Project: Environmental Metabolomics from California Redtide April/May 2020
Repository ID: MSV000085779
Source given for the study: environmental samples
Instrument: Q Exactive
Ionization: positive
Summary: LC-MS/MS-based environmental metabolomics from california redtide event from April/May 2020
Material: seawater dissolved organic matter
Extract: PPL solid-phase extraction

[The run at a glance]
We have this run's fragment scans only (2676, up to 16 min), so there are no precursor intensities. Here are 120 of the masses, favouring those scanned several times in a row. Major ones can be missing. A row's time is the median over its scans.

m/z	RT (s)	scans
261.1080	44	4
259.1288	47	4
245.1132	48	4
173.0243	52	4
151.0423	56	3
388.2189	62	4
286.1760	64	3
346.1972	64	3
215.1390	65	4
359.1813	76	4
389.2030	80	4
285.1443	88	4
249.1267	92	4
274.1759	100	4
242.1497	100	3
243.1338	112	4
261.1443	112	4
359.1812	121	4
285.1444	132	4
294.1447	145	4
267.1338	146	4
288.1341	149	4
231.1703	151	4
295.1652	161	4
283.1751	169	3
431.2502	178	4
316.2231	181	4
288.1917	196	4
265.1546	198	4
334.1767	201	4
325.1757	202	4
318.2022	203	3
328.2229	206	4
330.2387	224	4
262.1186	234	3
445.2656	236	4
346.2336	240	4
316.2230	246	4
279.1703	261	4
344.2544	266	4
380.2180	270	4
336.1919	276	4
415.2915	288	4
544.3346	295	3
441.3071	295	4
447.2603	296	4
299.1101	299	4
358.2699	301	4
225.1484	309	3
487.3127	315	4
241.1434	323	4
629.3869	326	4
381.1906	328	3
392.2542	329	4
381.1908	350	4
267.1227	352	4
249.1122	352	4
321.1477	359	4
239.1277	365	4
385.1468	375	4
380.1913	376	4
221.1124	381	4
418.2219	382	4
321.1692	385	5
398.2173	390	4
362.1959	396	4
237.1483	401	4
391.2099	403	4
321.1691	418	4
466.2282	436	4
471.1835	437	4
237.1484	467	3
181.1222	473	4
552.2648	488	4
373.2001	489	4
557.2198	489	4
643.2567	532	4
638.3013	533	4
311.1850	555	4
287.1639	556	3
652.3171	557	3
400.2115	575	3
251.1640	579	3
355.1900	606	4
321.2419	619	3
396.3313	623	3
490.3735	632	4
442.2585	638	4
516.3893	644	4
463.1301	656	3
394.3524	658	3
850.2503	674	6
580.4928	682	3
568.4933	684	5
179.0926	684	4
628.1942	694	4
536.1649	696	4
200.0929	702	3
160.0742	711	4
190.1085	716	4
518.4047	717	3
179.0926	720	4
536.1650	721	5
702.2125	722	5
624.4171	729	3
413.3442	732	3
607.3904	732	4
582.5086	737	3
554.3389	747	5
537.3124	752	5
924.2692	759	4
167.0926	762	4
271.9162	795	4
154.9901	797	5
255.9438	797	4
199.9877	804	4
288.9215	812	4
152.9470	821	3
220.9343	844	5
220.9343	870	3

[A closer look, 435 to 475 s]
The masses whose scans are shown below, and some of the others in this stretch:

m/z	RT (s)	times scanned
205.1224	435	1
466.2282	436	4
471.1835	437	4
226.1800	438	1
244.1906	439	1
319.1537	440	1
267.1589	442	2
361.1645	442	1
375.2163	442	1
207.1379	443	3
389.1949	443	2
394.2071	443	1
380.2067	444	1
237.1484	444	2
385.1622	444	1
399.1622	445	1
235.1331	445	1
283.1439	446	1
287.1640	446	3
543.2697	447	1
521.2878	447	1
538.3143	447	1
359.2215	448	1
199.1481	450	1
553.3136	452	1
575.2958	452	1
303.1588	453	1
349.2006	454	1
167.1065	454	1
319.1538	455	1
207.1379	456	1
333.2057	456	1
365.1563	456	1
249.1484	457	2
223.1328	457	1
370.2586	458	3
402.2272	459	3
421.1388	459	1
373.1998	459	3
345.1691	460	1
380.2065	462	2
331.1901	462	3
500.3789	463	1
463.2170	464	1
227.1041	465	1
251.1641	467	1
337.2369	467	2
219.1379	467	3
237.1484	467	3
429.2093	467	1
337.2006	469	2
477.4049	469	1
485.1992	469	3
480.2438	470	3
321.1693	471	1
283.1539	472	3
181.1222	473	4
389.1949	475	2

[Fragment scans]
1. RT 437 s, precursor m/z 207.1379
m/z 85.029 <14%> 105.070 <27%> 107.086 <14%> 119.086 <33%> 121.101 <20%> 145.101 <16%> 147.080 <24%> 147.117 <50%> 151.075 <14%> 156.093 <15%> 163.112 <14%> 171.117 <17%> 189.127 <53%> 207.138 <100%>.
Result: Likely formula C13H18O2 ([M+H]+, ion C13H19O2+).
Assigned peaks:
  m/z 85.029 C4H5O2+
  m/z 105.070 C8H9+
  m/z 107.086 C8H11+
  m/z 119.086 C9H11+ (loss of C4H8O2)
  m/z 121.101 C9H13+ (loss of C4H6O2)
  m/z 145.101 C11H13+ (loss of C2H6O2)
  m/z 147.080 C10H11O+ (loss of C3H8O)
  m/z 147.117 C11H15+ (loss of C2H4O2)
  m/z 151.075 C9H11O2+ (loss of C4H8)
  m/z 156.093 C12H12+•
  m/z 163.112 C11H15O+ (loss of C2H4O)
  m/z 171.117 C13H15+ (loss of 2 H2O)
  m/z 189.127 C13H17O+ (loss of H2O)
  m/z 207.138 C13H19O2+ precursor

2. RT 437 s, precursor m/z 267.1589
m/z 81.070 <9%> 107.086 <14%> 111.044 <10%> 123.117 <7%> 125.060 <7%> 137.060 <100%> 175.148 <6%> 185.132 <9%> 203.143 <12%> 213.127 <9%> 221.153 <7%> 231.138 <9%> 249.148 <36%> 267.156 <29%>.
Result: Ion formula C15H23O4+; adduct and structure open.
Assigned peaks:
  m/z 81.070 C6H9+
  m/z 107.086 C8H11+
  m/z 111.044 C6H7O2+
  m/z 123.117 C9H15+
  m/z 125.060 C7H9O2+
  m/z 137.060 C8H9O2+
  m/z 175.148 C13H19+ (loss of C2H4O4)
  m/z 185.132 C14H17+
  m/z 203.143 C14H19O+ (loss of CH2O2 + H2O)
  m/z 213.127 C15H17O+ (loss of 3 H2O)
  m/z 221.153 C14H21O2+ (loss of CH2O2)
  m/z 231.138 C15H19O2+ (loss of 2 H2O)
  m/z 249.148 C15H21O3+ (loss of H2O)
  m/z 267.156 C15H23O4+ precursor

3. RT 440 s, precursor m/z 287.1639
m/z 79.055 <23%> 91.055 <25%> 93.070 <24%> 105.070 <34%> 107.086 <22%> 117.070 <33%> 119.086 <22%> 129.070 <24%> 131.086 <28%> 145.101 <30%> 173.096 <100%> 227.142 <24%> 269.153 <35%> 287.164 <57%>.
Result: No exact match. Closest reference: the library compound, CCCCC=CC=CC1=C(C=CCCCCC(=O)O)CCC1=O ([M+H]+ 317.2111), shifted by -30.0470 (-C2H6). Ion C18H23O3+, neutral C18H22O3. The link is tentative.
Assigned peaks:
  m/z 79.055 C6H7+
  m/z 91.055 C7H7+
  m/z 93.070 C7H9+
  m/z 105.070 C8H9+
  m/z 117.070 C9H9+
  m/z 119.086 C9H11+
  m/z 129.070 C10H9+
  m/z 131.086 C10H11+
  m/z 145.101 C11H13+
  m/z 173.096 C12H13O+
  m/z 269.153 C18H21O2+ (loss of H2O)
  m/z 287.164 C18H23O3+ precursor

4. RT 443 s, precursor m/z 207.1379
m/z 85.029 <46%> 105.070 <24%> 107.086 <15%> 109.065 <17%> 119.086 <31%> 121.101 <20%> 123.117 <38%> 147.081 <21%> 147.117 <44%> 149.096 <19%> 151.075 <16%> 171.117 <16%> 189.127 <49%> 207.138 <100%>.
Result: Ion formula C13H19O2+; adduct and structure open.
Assigned peaks:
  m/z 85.029 C4H5O2+
  m/z 105.070 C8H9+
  m/z 107.086 C8H11+
  m/z 109.065 C7H9O+ (loss of C6H10O)
  m/z 119.086 C9H11+ (loss of C4H8O2)
  m/z 121.101 C9H13+ (loss of C4H6O2)
  m/z 123.117 C9H15+ (loss of C4H4O2)
  m/z 147.081 C10H11O+ (loss of C3H8O)
  m/z 147.117 C11H15+ (loss of C2H4O2)
  m/z 149.096 C10H13O+ (loss of C3H6O)
  m/z 151.075 C9H11O2+ (loss of C4H8)
  m/z 171.117 C13H15+ (loss of 2 H2O)
  m/z 189.127 C13H17O+ (loss of H2O)
  m/z 207.138 C13H19O2+ precursor

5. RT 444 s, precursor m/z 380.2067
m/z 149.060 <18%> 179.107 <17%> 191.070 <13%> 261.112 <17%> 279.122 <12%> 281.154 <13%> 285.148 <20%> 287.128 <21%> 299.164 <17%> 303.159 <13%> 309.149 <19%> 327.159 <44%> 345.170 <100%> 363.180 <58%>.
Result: Likely formula C20H26O6 ([M+NH4]+, ion C20H30NO6+).
Assigned peaks:
  m/z 149.060 C9H9O2+
  m/z 179.107 C11H15O2+
  m/z 191.070 C11H11O3+
  m/z 261.112 C15H17O4+
  m/z 281.154 C19H21O2+
  m/z 285.148 C18H21O3+
  m/z 287.128 C17H19O4+
  m/z 299.164 C19H23O3+
  m/z 303.159 C18H23O4+ (loss of C2H7NO2)
  m/z 309.149 C20H21O3+
  m/z 327.159 C20H23O4+ (loss of 2 H2O + NH3)
  m/z 345.170 C20H25O5+ (loss of H2O + NH3)
  m/z 363.180 C20H27O6+ (loss of NH3)

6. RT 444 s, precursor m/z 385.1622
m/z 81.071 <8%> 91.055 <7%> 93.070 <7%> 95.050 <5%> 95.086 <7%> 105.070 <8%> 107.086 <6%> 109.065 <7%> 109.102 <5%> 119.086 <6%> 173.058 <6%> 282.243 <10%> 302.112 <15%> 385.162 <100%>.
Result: Appears at about the same time as scan 5, and the two masses fit one molecule, C20H26O6, as [M+NH4]+ there and [M+Na]+ here. The ion is then C20H26NaO6+.
Assigned peaks:
  m/z 81.071 C6H9+
  m/z 91.055 C7H7+
  m/z 93.070 C7H9+
  m/z 95.050 C6H7O+
  m/z 95.086 C7H11+
  m/z 105.070 C8H9+
  m/z 107.086 C8H11+
  m/z 109.065 C7H9O+
  m/z 109.102 C8H13+
  m/z 119.086 C9H11+
  m/z 173.058 C9H10NaO2+
  m/z 302.112 C15H19NaO5+•
  m/z 385.162 C20H26NaO6+ precursor

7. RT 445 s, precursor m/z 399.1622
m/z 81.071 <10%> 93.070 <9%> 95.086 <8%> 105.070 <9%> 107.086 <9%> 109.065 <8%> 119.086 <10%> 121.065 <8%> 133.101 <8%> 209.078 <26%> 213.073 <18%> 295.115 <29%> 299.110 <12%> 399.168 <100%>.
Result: Formula candidates: C17H28NaO9+, score 0.40. Small ions: 133.101 C10H13+, 121.065 C8H9O+, 119.086 C9H11+, 109.065 C7H9O+, 107.086 C8H11+, 105.070 C8H9+, 95.086 C7H11+, 93.070 C7H9+.

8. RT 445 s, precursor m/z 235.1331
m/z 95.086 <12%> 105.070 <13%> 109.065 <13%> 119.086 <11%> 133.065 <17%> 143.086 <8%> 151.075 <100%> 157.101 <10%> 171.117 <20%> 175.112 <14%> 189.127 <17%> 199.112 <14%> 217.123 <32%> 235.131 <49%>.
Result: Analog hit: Helenine | C=C1C(=O)OC2CC3(C)CCCC(C)C3=CC12 | [M+H]+ | delta +1.9793 | +O -CH2. Likely C14H18O3, observed as [M+H]+. Treat the relationship as a lead only.
Assigned peaks:
  m/z 95.086 C7H11+
  m/z 105.070 C8H9+
  m/z 109.065 C7H9O+
  m/z 119.086 C9H11+
  m/z 133.065 C9H9O+
  m/z 151.075 C9H11O2+ (loss of C5H8O)
  m/z 157.101 C12H13+ (loss of C2H6O3)
  m/z 175.112 C12H15O+ (loss of C2H4O2)
  m/z 189.127 C13H17O+ (loss of CH2O2)
  m/z 199.112 C14H15O+ (loss of 2 H2O)
  m/z 217.123 C14H17O2+ (loss of H2O)
  m/z 235.131 C14H19O3+ precursor

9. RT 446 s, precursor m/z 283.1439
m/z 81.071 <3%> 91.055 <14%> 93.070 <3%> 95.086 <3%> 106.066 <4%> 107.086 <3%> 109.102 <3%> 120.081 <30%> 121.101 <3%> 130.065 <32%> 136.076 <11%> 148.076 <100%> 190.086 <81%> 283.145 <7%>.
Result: Likely formula C17H18N2O2 ([M+H]+, ion C17H19N2O2+).
Chance of each structure for C17H18N2O2 [M+H]+:
  0.06 N-phenyl-3-[(2-phenylacetyl)amino]propanamide, O=C(Cc1ccccc1)NCCC(=O)Nc1ccccc1
  0.04 Nc1ccccc1C(=O)CCNC(=O)Cc1ccccc1 (in silico)
  0.90 none of these
Assigned peaks:
  m/z 91.055 C7H7+
  m/z 106.066 C7H8N+
  m/z 120.081 C8H10N+
  m/z 130.065 C9H8N+
  m/z 136.076 C8H10NO+
  m/z 148.076 C9H10NO+
  m/z 190.086 C11H12NO2+ (loss of C6H7N)
  m/z 283.145 C17H19N2O2+ precursor

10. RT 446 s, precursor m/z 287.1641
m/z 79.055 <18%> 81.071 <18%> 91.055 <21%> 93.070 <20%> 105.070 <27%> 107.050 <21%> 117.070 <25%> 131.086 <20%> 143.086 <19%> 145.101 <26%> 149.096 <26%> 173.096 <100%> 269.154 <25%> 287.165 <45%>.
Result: Ion formula C18H23O3+; adduct and structure open.
Assigned peaks:
  m/z 79.055 C6H7+
  m/z 81.071 C6H9+
  m/z 91.055 C7H7+
  m/z 93.070 C7H9+
  m/z 105.070 C8H9+
  m/z 107.050 C7H7O+
  m/z 117.070 C9H9+
  m/z 131.086 C10H11+
  m/z 143.086 C11H11+
  m/z 145.101 C11H13+
  m/z 149.096 C10H13O+
  m/z 173.096 C12H13O+
  m/z 269.154 C18H21O2+ (loss of H2O)
  m/z 287.165 C18H23O3+ precursor

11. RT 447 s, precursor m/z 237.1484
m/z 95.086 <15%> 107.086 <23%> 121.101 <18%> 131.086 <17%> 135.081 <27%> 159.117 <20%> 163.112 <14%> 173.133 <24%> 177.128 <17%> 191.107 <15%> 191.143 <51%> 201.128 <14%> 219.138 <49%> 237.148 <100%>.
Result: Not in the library, but it fragments like Damsin (C=C1C(=O)OC2C1CCC(C)C1CCC(=O)C12C) offset by -12.0000 = -C. Formula C14H20O3, [M+H]+. The link is tentative.
Assigned peaks:
  m/z 95.086 C7H11+
  m/z 107.086 C8H11+
  m/z 121.101 C9H13+
  m/z 131.086 C10H11+
  m/z 135.081 C9H11O+
  m/z 159.117 C12H15+ (loss of C2H6O3)
  m/z 163.112 C11H15O+ (loss of C3H6O2)
  m/z 173.133 C13H17+ (loss of CH2O2 + H2O)
  m/z 177.128 C12H17O+ (loss of C2H4O2)
  m/z 191.107 C12H15O2+ (loss of C2H6O)
  m/z 191.143 C13H19O+ (loss of CH2O2)
  m/z 201.128 C14H17O+ (loss of 2 H2O)
  m/z 219.138 C14H19O2+ (loss of H2O)
  m/z 237.148 C14H21O3+ precursor

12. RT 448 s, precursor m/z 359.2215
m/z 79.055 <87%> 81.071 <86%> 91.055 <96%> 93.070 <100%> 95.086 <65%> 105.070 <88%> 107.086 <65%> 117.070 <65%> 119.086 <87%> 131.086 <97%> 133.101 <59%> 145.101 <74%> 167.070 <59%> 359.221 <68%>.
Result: Likely formula C22H30O4 ([M+H]+, ion C22H31O4+).
Chance of each structure for C22H30O4 [M+H]+:
  0.24 Canrenoic acid, CC12CCC(=O)C=C1C=CC1C2CCC2(C)C1CCC2(O)CCC(=O)O
  0.04 13-epi-13-J4-NeuroP, CCC1C(=O)C=CC1C=CC(O)CC=CCC=CCC=CCCC(=O)O
  0.72 none of these
Assigned peaks:
  m/z 79.055 C6H7+
  m/z 81.071 C6H9+
  m/z 91.055 C7H7+
  m/z 93.070 C7H9+
  m/z 95.086 C7H11+
  m/z 105.070 C8H9+
  m/z 107.086 C8H11+
  m/z 117.070 C9H9+
  m/z 119.086 C9H11+
  m/z 131.086 C10H11+
  m/z 133.101 C10H13+
  m/z 145.101 C11H13+
  m/z 167.070 C9H11O3+
  m/z 359.221 C22H31O4+ precursor

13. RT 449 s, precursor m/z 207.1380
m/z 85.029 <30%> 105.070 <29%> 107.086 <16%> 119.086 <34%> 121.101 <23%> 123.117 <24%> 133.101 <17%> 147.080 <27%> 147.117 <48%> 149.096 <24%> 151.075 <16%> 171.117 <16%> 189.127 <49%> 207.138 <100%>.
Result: Ion formula C13H19O2+; adduct and structure open.
Assigned peaks:
  m/z 85.029 C4H5O2+
  m/z 105.070 C8H9+
  m/z 107.086 C8H11+
  m/z 119.086 C9H11+ (loss of C4H8O2)
  m/z 121.101 C9H13+ (loss of C4H6O2)
  m/z 123.117 C9H15+ (loss of C4H4O2)
  m/z 133.101 C10H13+ (loss of C3H6O2)
  m/z 147.080 C10H11O+ (loss of C3H8O)
  m/z 147.117 C11H15+ (loss of C2H4O2)
  m/z 149.096 C10H13O+ (loss of C3H6O)
  m/z 151.075 C9H11O2+ (loss of C4H8)
  m/z 171.117 C13H15+ (loss of 2 H2O)
  m/z 189.127 C13H17O+ (loss of H2O)
  m/z 207.138 C13H19O2+ precursor

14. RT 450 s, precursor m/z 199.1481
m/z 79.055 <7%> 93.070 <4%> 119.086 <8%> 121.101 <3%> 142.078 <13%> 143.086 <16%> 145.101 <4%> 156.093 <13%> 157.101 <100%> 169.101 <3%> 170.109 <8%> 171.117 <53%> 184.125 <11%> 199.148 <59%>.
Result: Ion formula C15H19+; adduct and structure open.
Assigned peaks:
  m/z 79.055 C6H7+
  m/z 119.086 C9H11+ (loss of C6H8)
  m/z 142.078 C11H10+•
  m/z 143.086 C11H11+ (loss of C4H8)
  m/z 156.093 C12H12+•
  m/z 157.101 C12H13+ (loss of C3H6)
  m/z 171.117 C13H15+ (loss of C2H4)
  m/z 184.125 C14H16+•
  m/z 199.148 C15H19+ precursor

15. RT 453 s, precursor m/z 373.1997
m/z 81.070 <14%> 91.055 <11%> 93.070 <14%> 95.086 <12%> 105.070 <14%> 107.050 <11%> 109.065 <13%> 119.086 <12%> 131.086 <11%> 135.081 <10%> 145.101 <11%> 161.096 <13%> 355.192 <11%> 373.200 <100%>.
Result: Level 3: related to the [M+H]+ ion of Canrenoic acid, CC12CCC(=O)C=C1C=CC1C2CCC2(C)C1CCC2(O)CCC(=O)O, with +O -H2 (+13.9793 Da). Formula C22H28O5, [M+H]+. The formula is firmer than the structure.
Assigned peaks:
  m/z 81.070 C6H9+
  m/z 91.055 C7H7+
  m/z 93.070 C7H9+
  m/z 95.086 C7H11+
  m/z 105.070 C8H9+
  m/z 107.050 C7H7O+
  m/z 109.065 C7H9O+
  m/z 119.086 C9H11+
  m/z 131.086 C10H11+
  m/z 135.081 C9H11O+
  m/z 145.101 C11H13+
  m/z 161.096 C11H13O+
  m/z 373.200 C22H29O5+ precursor

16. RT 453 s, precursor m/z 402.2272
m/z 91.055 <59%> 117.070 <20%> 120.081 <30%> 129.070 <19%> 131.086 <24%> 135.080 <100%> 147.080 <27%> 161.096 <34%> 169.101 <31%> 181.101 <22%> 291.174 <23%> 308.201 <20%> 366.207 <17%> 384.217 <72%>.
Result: Ion formula C23H32NO5+; adduct and structure open.
Assigned peaks:
  m/z 91.055 C7H7+
  m/z 117.070 C9H9+
  m/z 120.081 C8H10N+
  m/z 129.070 C10H9+
  m/z 131.086 C10H11+
  m/z 135.080 C9H11O+
  m/z 147.080 C10H11O+
  m/z 161.096 C11H13O+
  m/z 169.101 C13H13+
  m/z 181.101 C14H13+
  m/z 291.174 C21H23O+
  m/z 308.201 C21H26NO+ (loss of C2H6O4)
  m/z 366.207 C23H28NO3+ (loss of 2 H2O)
  m/z 384.217 C23H30NO4+ (loss of H2O)

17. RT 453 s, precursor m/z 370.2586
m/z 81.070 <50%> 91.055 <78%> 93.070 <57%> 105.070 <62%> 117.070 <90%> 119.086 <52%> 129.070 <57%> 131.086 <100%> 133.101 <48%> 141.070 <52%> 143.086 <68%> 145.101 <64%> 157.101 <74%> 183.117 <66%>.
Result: Ion formula C20H36NO5+; adduct and structure open.
Assigned peaks:
  m/z 81.070 C6H9+
  m/z 91.055 C7H7+
  m/z 93.070 C7H9+
  m/z 105.070 C8H9+
  m/z 117.070 C9H9+
  m/z 119.086 C9H11+
  m/z 129.070 C10H9+
  m/z 131.086 C10H11+
  m/z 133.101 C10H13+
  m/z 141.070 C11H9+
  m/z 143.086 C11H11+
  m/z 145.101 C11H13+
  m/z 157.101 C12H13+
  m/z 183.117 C14H15+

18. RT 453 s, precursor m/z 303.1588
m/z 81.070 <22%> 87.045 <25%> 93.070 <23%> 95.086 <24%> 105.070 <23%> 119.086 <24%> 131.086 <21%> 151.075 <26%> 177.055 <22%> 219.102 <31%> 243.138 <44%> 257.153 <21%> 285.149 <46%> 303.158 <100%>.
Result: Ion formula C18H23O4+; adduct and structure open.
Assigned peaks:
  m/z 81.070 C6H9+
  m/z 87.045 C4H7O2+
  m/z 93.070 C7H9+
  m/z 95.086 C7H11+
  m/z 105.070 C8H9+
  m/z 119.086 C9H11+
  m/z 131.086 C10H11+
  m/z 151.075 C9H11O2+
  m/z 177.055 C10H9O3+
  m/z 219.102 C13H15O3+ (loss of C5H8O)
  m/z 243.138 C16H19O2+ (loss of C2H4O2)
  m/z 257.153 C17H21O2+ (loss of CH2O2)
  m/z 285.149 C18H21O3+ (loss of H2O)
  m/z 303.158 C18H23O4+ precursor

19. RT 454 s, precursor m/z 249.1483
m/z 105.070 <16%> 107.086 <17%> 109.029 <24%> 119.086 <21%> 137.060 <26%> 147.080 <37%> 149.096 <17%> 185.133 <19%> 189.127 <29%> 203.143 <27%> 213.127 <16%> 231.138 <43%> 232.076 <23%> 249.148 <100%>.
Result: Likely formula C15H20O3 ([M+H]+, ion C15H21O3+).
Assigned peaks:
  m/z 105.070 C8H9+
  m/z 107.086 C8H11+
  m/z 109.029 C6H5O2+
  m/z 119.086 C9H11+
  m/z 137.060 C8H9O2+
  m/z 147.080 C10H11O+
  m/z 149.096 C10H13O+
  m/z 185.133 C14H17+ (loss of CH2O2 + H2O)
  m/z 189.127 C13H17O+ (loss of C2H4O2)
  m/z 203.143 C14H19O+ (loss of CH2O2)
  m/z 213.127 C15H17O+ (loss of 2 H2O)
  m/z 231.138 C15H19O2+ (loss of H2O)
  m/z 249.148 C15H21O3+ precursor

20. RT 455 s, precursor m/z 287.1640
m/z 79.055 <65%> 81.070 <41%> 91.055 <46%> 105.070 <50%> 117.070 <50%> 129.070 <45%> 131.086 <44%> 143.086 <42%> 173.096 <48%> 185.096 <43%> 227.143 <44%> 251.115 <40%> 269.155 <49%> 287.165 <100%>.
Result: Ion formula C18H23O3+; adduct and structure open.
Assigned peaks:
  m/z 79.055 C6H7+
  m/z 81.070 C6H9+
  m/z 91.055 C7H7+
  m/z 105.070 C8H9+
  m/z 117.070 C9H9+
  m/z 129.070 C10H9+
  m/z 131.086 C10H11+
  m/z 143.086 C11H11+
  m/z 173.096 C12H13O+
  m/z 185.096 C13H13O+
  m/z 227.143 C16H19O+ (loss of C2H4O2)
  m/z 269.155 C18H21O2+ (loss of H2O)
  m/z 287.165 C18H23O3+ precursor

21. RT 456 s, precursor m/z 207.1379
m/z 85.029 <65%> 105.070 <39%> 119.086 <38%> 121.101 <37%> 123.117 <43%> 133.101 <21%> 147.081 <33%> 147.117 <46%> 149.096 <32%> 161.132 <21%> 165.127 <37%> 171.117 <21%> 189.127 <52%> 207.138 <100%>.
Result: Ion formula C13H19O2+; adduct and structure open.
Assigned peaks:
  m/z 85.029 C4H5O2+
  m/z 105.070 C8H9+
  m/z 119.086 C9H11+ (loss of C4H8O2)
  m/z 121.101 C9H13+ (loss of C4H6O2)
  m/z 123.117 C9H15+ (loss of C4H4O2)
  m/z 133.101 C10H13+ (loss of C3H6O2)
  m/z 147.081 C10H11O+ (loss of C3H8O)
  m/z 147.117 C11H15+ (loss of C2H4O2)
  m/z 149.096 C10H13O+ (loss of C3H6O)
  m/z 161.132 C12H17+ (loss of CH2O2)
  m/z 165.127 C11H17O+ (loss of C2H2O)
  m/z 171.117 C13H15+ (loss of 2 H2O)
  m/z 189.127 C13H17O+ (loss of H2O)
  m/z 207.138 C13H19O2+ precursor

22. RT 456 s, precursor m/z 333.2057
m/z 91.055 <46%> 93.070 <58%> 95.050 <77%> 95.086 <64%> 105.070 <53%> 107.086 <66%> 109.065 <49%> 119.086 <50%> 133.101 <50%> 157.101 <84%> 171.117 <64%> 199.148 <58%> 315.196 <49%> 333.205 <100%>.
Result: Likely formula C20H28O4 ([M+H]+, ion C20H29O4+).
Assigned peaks:
  m/z 91.055 C7H7+
  m/z 93.070 C7H9+
  m/z 95.050 C6H7O+
  m/z 95.086 C7H11+
  m/z 105.070 C8H9+
  m/z 107.086 C8H11+
  m/z 109.065 C7H9O+
  m/z 119.086 C9H11+
  m/z 133.101 C10H13+
  m/z 157.101 C12H13+
  m/z 171.117 C13H15+
  m/z 199.148 C15H19+
  m/z 315.196 C20H27O3+ (loss of H2O)
  m/z 333.205 C20H29O4+ precursor

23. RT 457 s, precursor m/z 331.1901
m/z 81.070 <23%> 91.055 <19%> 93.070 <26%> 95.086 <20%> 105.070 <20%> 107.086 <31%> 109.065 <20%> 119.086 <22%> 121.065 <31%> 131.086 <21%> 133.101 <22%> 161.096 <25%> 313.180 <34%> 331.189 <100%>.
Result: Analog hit: 7-hydroxy-1,4a-dimethyl-9-oxo-7-propan-2-yl-2,3,4,4b,5,6,10,10a-octahydrophenanthrene-1-carboxylic acid | CC(C)C1(O)C=C2C(=O)CC3C(C)(C(=O)O)CCCC3(C)C2CC1 | [M+H]+ | delta -4.0313 | -H4. So [M+H]+ of C20H26O4. The scaffold is a hypothesis.
Assigned peaks:
  m/z 81.070 C6H9+
  m/z 91.055 C7H7+
  m/z 93.070 C7H9+
  m/z 95.086 C7H11+
  m/z 105.070 C8H9+
  m/z 107.086 C8H11+
  m/z 109.065 C7H9O+
  m/z 119.086 C9H11+
  m/z 121.065 C8H9O+
  m/z 131.086 C10H11+
  m/z 133.101 C10H13+
  m/z 161.096 C11H13O+
  m/z 331.189 C20H27O4+ precursor

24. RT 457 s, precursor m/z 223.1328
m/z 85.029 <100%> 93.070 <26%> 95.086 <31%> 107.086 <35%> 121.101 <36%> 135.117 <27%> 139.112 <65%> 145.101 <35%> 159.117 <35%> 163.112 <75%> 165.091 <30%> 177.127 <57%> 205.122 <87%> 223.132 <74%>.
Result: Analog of Terrecyclic Acid (C=C1C(=O)CC2C3CCC(C(=O)O)C12CC3(C)C); mass difference -26.0157, -C2H2. Formula C13H18O3, [M+H]+. The formula is firmer than the structure.
Assigned peaks:
  m/z 93.070 C7H9+
  m/z 95.086 C7H11+
  m/z 107.086 C8H11+
  m/z 121.101 C9H13+
  m/z 135.117 C10H15+ (loss of C3H4O3)
  m/z 145.101 C11H13+ (loss of C2H6O3)
  m/z 159.117 C12H15+ (loss of CH2O2 + H2O)
  m/z 163.112 C11H15O+ (loss of C2H4O2)
  m/z 165.091 C10H13O2+ (loss of C3H6O)
  m/z 177.127 C12H17O+ (loss of CH2O2)
  m/z 205.122 C13H17O2+ (loss of H2O)
  m/z 223.132 C13H19O3+ precursor

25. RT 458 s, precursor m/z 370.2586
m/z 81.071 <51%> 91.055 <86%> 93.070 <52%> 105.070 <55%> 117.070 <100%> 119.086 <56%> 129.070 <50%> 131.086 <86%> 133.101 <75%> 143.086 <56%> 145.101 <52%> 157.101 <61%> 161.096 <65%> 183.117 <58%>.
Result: Ion formula C20H36NO5+; adduct and structure open.
Assigned peaks:
  m/z 81.071 C6H9+
  m/z 91.055 C7H7+
  m/z 93.070 C7H9+
  m/z 105.070 C8H9+
  m/z 117.070 C9H9+
  m/z 119.086 C9H11+
  m/z 129.070 C10H9+
  m/z 131.086 C10H11+
  m/z 133.101 C10H13+
  m/z 143.086 C11H11+
  m/z 145.101 C11H13+
  m/z 157.101 C12H13+
  m/z 161.096 C11H13O+
  m/z 183.117 C14H15+

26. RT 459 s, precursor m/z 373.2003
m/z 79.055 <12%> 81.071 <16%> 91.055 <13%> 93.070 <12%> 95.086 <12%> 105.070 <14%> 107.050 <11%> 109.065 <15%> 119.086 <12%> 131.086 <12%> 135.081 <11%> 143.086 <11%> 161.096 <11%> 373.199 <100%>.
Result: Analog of Bufarenogin (CC12CCC(O)CC1CCC1C2C(=O)C(O)C2(C)C(c3ccc(=O)oc3)CCC12O); mass difference -44.0262, -C2H4O. Formula C22H28O5, [M+H]+. The link is tentative.
Assigned peaks:
  m/z 79.055 C6H7+
  m/z 81.071 C6H9+
  m/z 91.055 C7H7+
  m/z 93.070 C7H9+
  m/z 95.086 C7H11+
  m/z 105.070 C8H9+
  m/z 107.050 C7H7O+
  m/z 109.065 C7H9O+
  m/z 119.086 C9H11+
  m/z 131.086 C10H11+
  m/z 143.086 C11H11+
  m/z 161.096 C11H13O+
  m/z 373.199 C22H29O5+ precursor

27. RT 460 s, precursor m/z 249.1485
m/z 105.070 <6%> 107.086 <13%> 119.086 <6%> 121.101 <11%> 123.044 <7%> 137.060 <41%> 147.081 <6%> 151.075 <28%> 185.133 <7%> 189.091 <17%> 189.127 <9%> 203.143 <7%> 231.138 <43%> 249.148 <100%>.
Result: Likely formula C15H20O3 ([M+H]+, ion C15H21O3+).
Assigned peaks:
  m/z 105.070 C8H9+
  m/z 107.086 C8H11+
  m/z 119.086 C9H11+
  m/z 121.101 C9H13+
  m/z 123.044 C7H7O2+
  m/z 137.060 C8H9O2+
  m/z 147.081 C10H11O+
  m/z 151.075 C9H11O2+ (loss of C6H10O)
  m/z 185.133 C14H17+ (loss of CH2O2 + H2O)
  m/z 189.091 C12H13O2+ (loss of C3H8O)
  m/z 189.127 C13H17O+ (loss of C2H4O2)
  m/z 203.143 C14H19O+ (loss of CH2O2)
  m/z 231.138 C15H19O2+ (loss of H2O)
  m/z 249.148 C15H21O3+ precursor

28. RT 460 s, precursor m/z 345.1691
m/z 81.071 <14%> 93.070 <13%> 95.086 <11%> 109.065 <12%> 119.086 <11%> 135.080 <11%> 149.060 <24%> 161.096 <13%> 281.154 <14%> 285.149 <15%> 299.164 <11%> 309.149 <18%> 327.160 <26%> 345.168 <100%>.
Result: Ion formula C20H25O5+; adduct and structure open.
Assigned peaks:
  m/z 81.071 C6H9+
  m/z 93.070 C7H9+
  m/z 95.086 C7H11+
  m/z 109.065 C7H9O+
  m/z 119.086 C9H11+
  m/z 135.080 C9H11O+
  m/z 149.060 C9H9O2+
  m/z 161.096 C11H13O+
  m/z 281.154 C19H21O2+ (loss of CH2O2 + H2O)
  m/z 285.149 C18H21O3+ (loss of C2H4O2)
  m/z 299.164 C19H23O3+ (loss of CH2O2)
  m/z 309.149 C20H21O3+ (loss of 2 H2O)
  m/z 327.160 C20H23O4+ (loss of H2O)
  m/z 345.168 C20H25O5+ precursor

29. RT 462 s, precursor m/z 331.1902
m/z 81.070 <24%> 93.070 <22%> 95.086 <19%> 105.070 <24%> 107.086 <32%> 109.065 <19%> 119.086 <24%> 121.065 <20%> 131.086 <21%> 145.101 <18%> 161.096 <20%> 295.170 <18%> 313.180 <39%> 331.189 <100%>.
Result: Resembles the [M+H]+ spectrum of 7-hydroxy-1,4a-dimethyl-9-oxo-7-propan-2-yl-2,3,4,4b,5,6,10,10a-octahydrophenanthrene-1-carboxylic acid (CC(C)C1(O)C=C2C(=O)CC3C(C)(C(=O)O)CCCC3(C)C2CC1, m/z 335.2217); the precursor differs by -H4. Likely C20H26O4, observed as [M+H]+. Treat the relationship as a lead only.
Assigned peaks:
  m/z 81.070 C6H9+
  m/z 93.070 C7H9+
  m/z 95.086 C7H11+
  m/z 105.070 C8H9+
  m/z 107.086 C8H11+
  m/z 109.065 C7H9O+
  m/z 119.086 C9H11+
  m/z 121.065 C8H9O+
  m/z 131.086 C10H11+
  m/z 145.101 C11H13+
  m/z 161.096 C11H13O+
  m/z 331.189 C20H27O4+ precursor

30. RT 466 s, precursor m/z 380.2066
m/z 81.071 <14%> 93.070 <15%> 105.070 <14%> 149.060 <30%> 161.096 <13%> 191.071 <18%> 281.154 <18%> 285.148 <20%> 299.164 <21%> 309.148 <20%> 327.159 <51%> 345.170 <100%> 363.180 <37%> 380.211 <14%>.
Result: Likely formula C20H26O6 ([M+NH4]+, ion C20H30NO6+).
Assigned peaks:
  m/z 81.071 C6H9+
  m/z 93.070 C7H9+
  m/z 105.070 C8H9+
  m/z 149.060 C9H9O2+
  m/z 161.096 C11H13O+
  m/z 191.071 C11H11O3+
  m/z 281.154 C19H21O2+
  m/z 299.164 C19H23O3+
  m/z 309.148 C20H21O3+
  m/z 327.159 C20H23O4+ (loss of 2 H2O + NH3)
  m/z 345.170 C20H25O5+ (loss of H2O + NH3)
  m/z 363.180 C20H27O6+ (loss of NH3)
  m/z 380.211 C20H30NO6+ precursor

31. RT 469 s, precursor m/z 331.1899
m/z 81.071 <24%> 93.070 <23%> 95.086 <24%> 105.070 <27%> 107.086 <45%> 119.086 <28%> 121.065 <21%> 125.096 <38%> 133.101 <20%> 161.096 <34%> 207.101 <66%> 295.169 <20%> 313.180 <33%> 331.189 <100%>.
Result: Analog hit: 4-Androsten-11beta-ol-3,17-dione | CC12CC(O)C3C(CCC4=CC(=O)CCC43C)C1CCC2=O | [M+H]+ | delta +27.9949 | +CO. Ion C20H27O4+, neutral C20H26O4. The link is tentative.
Assigned peaks:
  m/z 81.071 C6H9+
  m/z 93.070 C7H9+
  m/z 95.086 C7H11+
  m/z 105.070 C8H9+
  m/z 107.086 C8H11+
  m/z 119.086 C9H11+
  m/z 121.065 C8H9O+
  m/z 133.101 C10H13+
  m/z 161.096 C11H13O+
  m/z 331.189 C20H27O4+ precursor

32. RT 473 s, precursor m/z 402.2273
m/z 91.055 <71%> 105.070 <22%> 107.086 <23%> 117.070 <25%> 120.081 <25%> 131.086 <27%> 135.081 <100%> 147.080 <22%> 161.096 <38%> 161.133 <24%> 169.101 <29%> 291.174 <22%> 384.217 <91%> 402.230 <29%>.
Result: Ion formula C23H32NO5+; adduct and structure open.
Assigned peaks:
  m/z 91.055 C7H7+
  m/z 105.070 C8H9+
  m/z 107.086 C8H11+
  m/z 117.070 C9H9+
  m/z 120.081 C8H10N+
  m/z 131.086 C10H11+
  m/z 135.081 C9H11O+
  m/z 147.080 C10H11O+
  m/z 161.096 C11H13O+
  m/z 161.133 C12H17+
  m/z 169.101 C13H13+
  m/z 291.174 C21H23O+
  m/z 384.217 C23H30NO4+ (loss of H2O)
  m/z 402.230 C23H32NO5+ precursor

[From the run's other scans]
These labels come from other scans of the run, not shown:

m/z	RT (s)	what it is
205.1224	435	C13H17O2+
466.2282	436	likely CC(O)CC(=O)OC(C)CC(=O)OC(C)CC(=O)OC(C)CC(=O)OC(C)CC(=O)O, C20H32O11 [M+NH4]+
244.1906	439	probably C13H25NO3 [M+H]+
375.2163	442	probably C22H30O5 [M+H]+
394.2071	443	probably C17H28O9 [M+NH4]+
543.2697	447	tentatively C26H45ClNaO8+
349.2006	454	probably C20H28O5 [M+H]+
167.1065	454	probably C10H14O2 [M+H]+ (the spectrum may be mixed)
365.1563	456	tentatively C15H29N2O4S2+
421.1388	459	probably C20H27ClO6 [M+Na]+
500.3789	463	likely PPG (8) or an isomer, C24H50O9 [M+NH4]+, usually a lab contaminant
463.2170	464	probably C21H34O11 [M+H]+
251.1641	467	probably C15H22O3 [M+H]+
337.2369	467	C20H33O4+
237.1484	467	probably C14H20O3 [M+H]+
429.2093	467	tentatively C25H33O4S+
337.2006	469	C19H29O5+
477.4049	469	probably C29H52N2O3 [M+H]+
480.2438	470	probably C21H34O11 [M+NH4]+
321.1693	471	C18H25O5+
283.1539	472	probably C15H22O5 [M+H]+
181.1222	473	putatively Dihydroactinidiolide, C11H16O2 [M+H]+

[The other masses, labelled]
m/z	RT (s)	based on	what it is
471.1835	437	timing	probably [M+Na]+ of the molecule that gives 466.2282 (C20H32O11)
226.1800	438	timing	probably [M+H-H2O]+ of the molecule that gives 244.1906 (C13H25NO3)
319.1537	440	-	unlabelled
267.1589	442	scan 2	C15H23O4+
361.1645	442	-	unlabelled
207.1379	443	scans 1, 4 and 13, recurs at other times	probably C13H18O2 [M+H]+ (perhaps background, or a peak's tail)
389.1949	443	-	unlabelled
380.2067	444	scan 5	probably C20H26O6 [M+NH4]+
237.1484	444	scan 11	probably C14H20O3 [M+H]+
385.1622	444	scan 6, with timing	probably [M+Na]+ of the molecule that gives 380.2067 (C20H26O6)
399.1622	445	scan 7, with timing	probably [M+Na]+ of the molecule that gives 394.2071 (C17H28O9)
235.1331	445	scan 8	probably C14H18O3 [M+H]+
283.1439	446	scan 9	probably C17H18N2O2 [M+H]+
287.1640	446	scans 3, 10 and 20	probably C18H22O3 [M+H]+
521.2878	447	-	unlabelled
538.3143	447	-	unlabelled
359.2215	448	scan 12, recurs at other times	probably C22H30O4 [M+H]+ (perhaps background, or a peak's tail)
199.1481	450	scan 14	C15H19+
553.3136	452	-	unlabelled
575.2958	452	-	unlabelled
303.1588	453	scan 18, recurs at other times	C18H23O4+ (perhaps background, or a peak's tail)
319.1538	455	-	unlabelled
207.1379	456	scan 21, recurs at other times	C13H19O2+ (perhaps background, or a peak's tail)
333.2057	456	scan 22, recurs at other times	probably C20H28O4 [M+H]+ (perhaps background, or a peak's tail)
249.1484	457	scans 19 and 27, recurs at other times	probably C15H20O3 [M+H]+ (perhaps background, or a peak's tail)
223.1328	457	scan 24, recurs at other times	probably C13H18O3 [M+H]+ (perhaps background, or a peak's tail)
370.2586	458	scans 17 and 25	C20H36NO5+
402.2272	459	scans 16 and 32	C23H32NO5+
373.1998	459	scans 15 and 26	probably C22H28O5 [M+H]+
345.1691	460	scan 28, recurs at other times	C20H25O5+ (perhaps background, or a peak's tail)
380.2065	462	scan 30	probably C20H26O6 [M+NH4]+
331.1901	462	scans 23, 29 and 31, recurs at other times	probably C20H26O4 [M+H]+ (perhaps background, or a peak's tail)
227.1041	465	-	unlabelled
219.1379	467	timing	probably [M+H-H2O]+ of the molecule that gives 237.1484 (C14H20O3)
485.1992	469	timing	probably [M+Na]+ of the molecule that gives 480.2438 (C21H34O11)
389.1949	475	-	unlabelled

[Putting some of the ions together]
- At 436 s, 2 masses probably come from one molecule, likely CC(O)CC(=O)OC(C)CC(=O)OC(C)CC(=O)OC(C)CC(=O)OC(C)CC(=O)O (C20H32O11): 466.2282 [M+NH4]+ and 471.1835 [M+Na]+.
- At 439 s, 2 masses probably come from one molecule, C13H25NO3: 244.1906 [M+H]+ and 226.1800 [M+H-H2O]+.
- At 443 s, 2 masses probably come from one molecule, C17H28O9: 394.2071 [M+NH4]+ and 399.1622 [M+Na]+.
- At 444 s, 2 masses probably come from one molecule, C20H26O6: 380.2067 [M+NH4]+ and 385.1622 [M+Na]+.
- At 467 s, 2 masses probably come from one molecule, C14H20O3: 237.1484 [M+H]+ and 219.1379 [M+H-H2O]+.
- At 470 s, 2 masses probably come from one molecule, C21H34O11: 480.2438 [M+NH4]+ and 485.1992 [M+Na]+.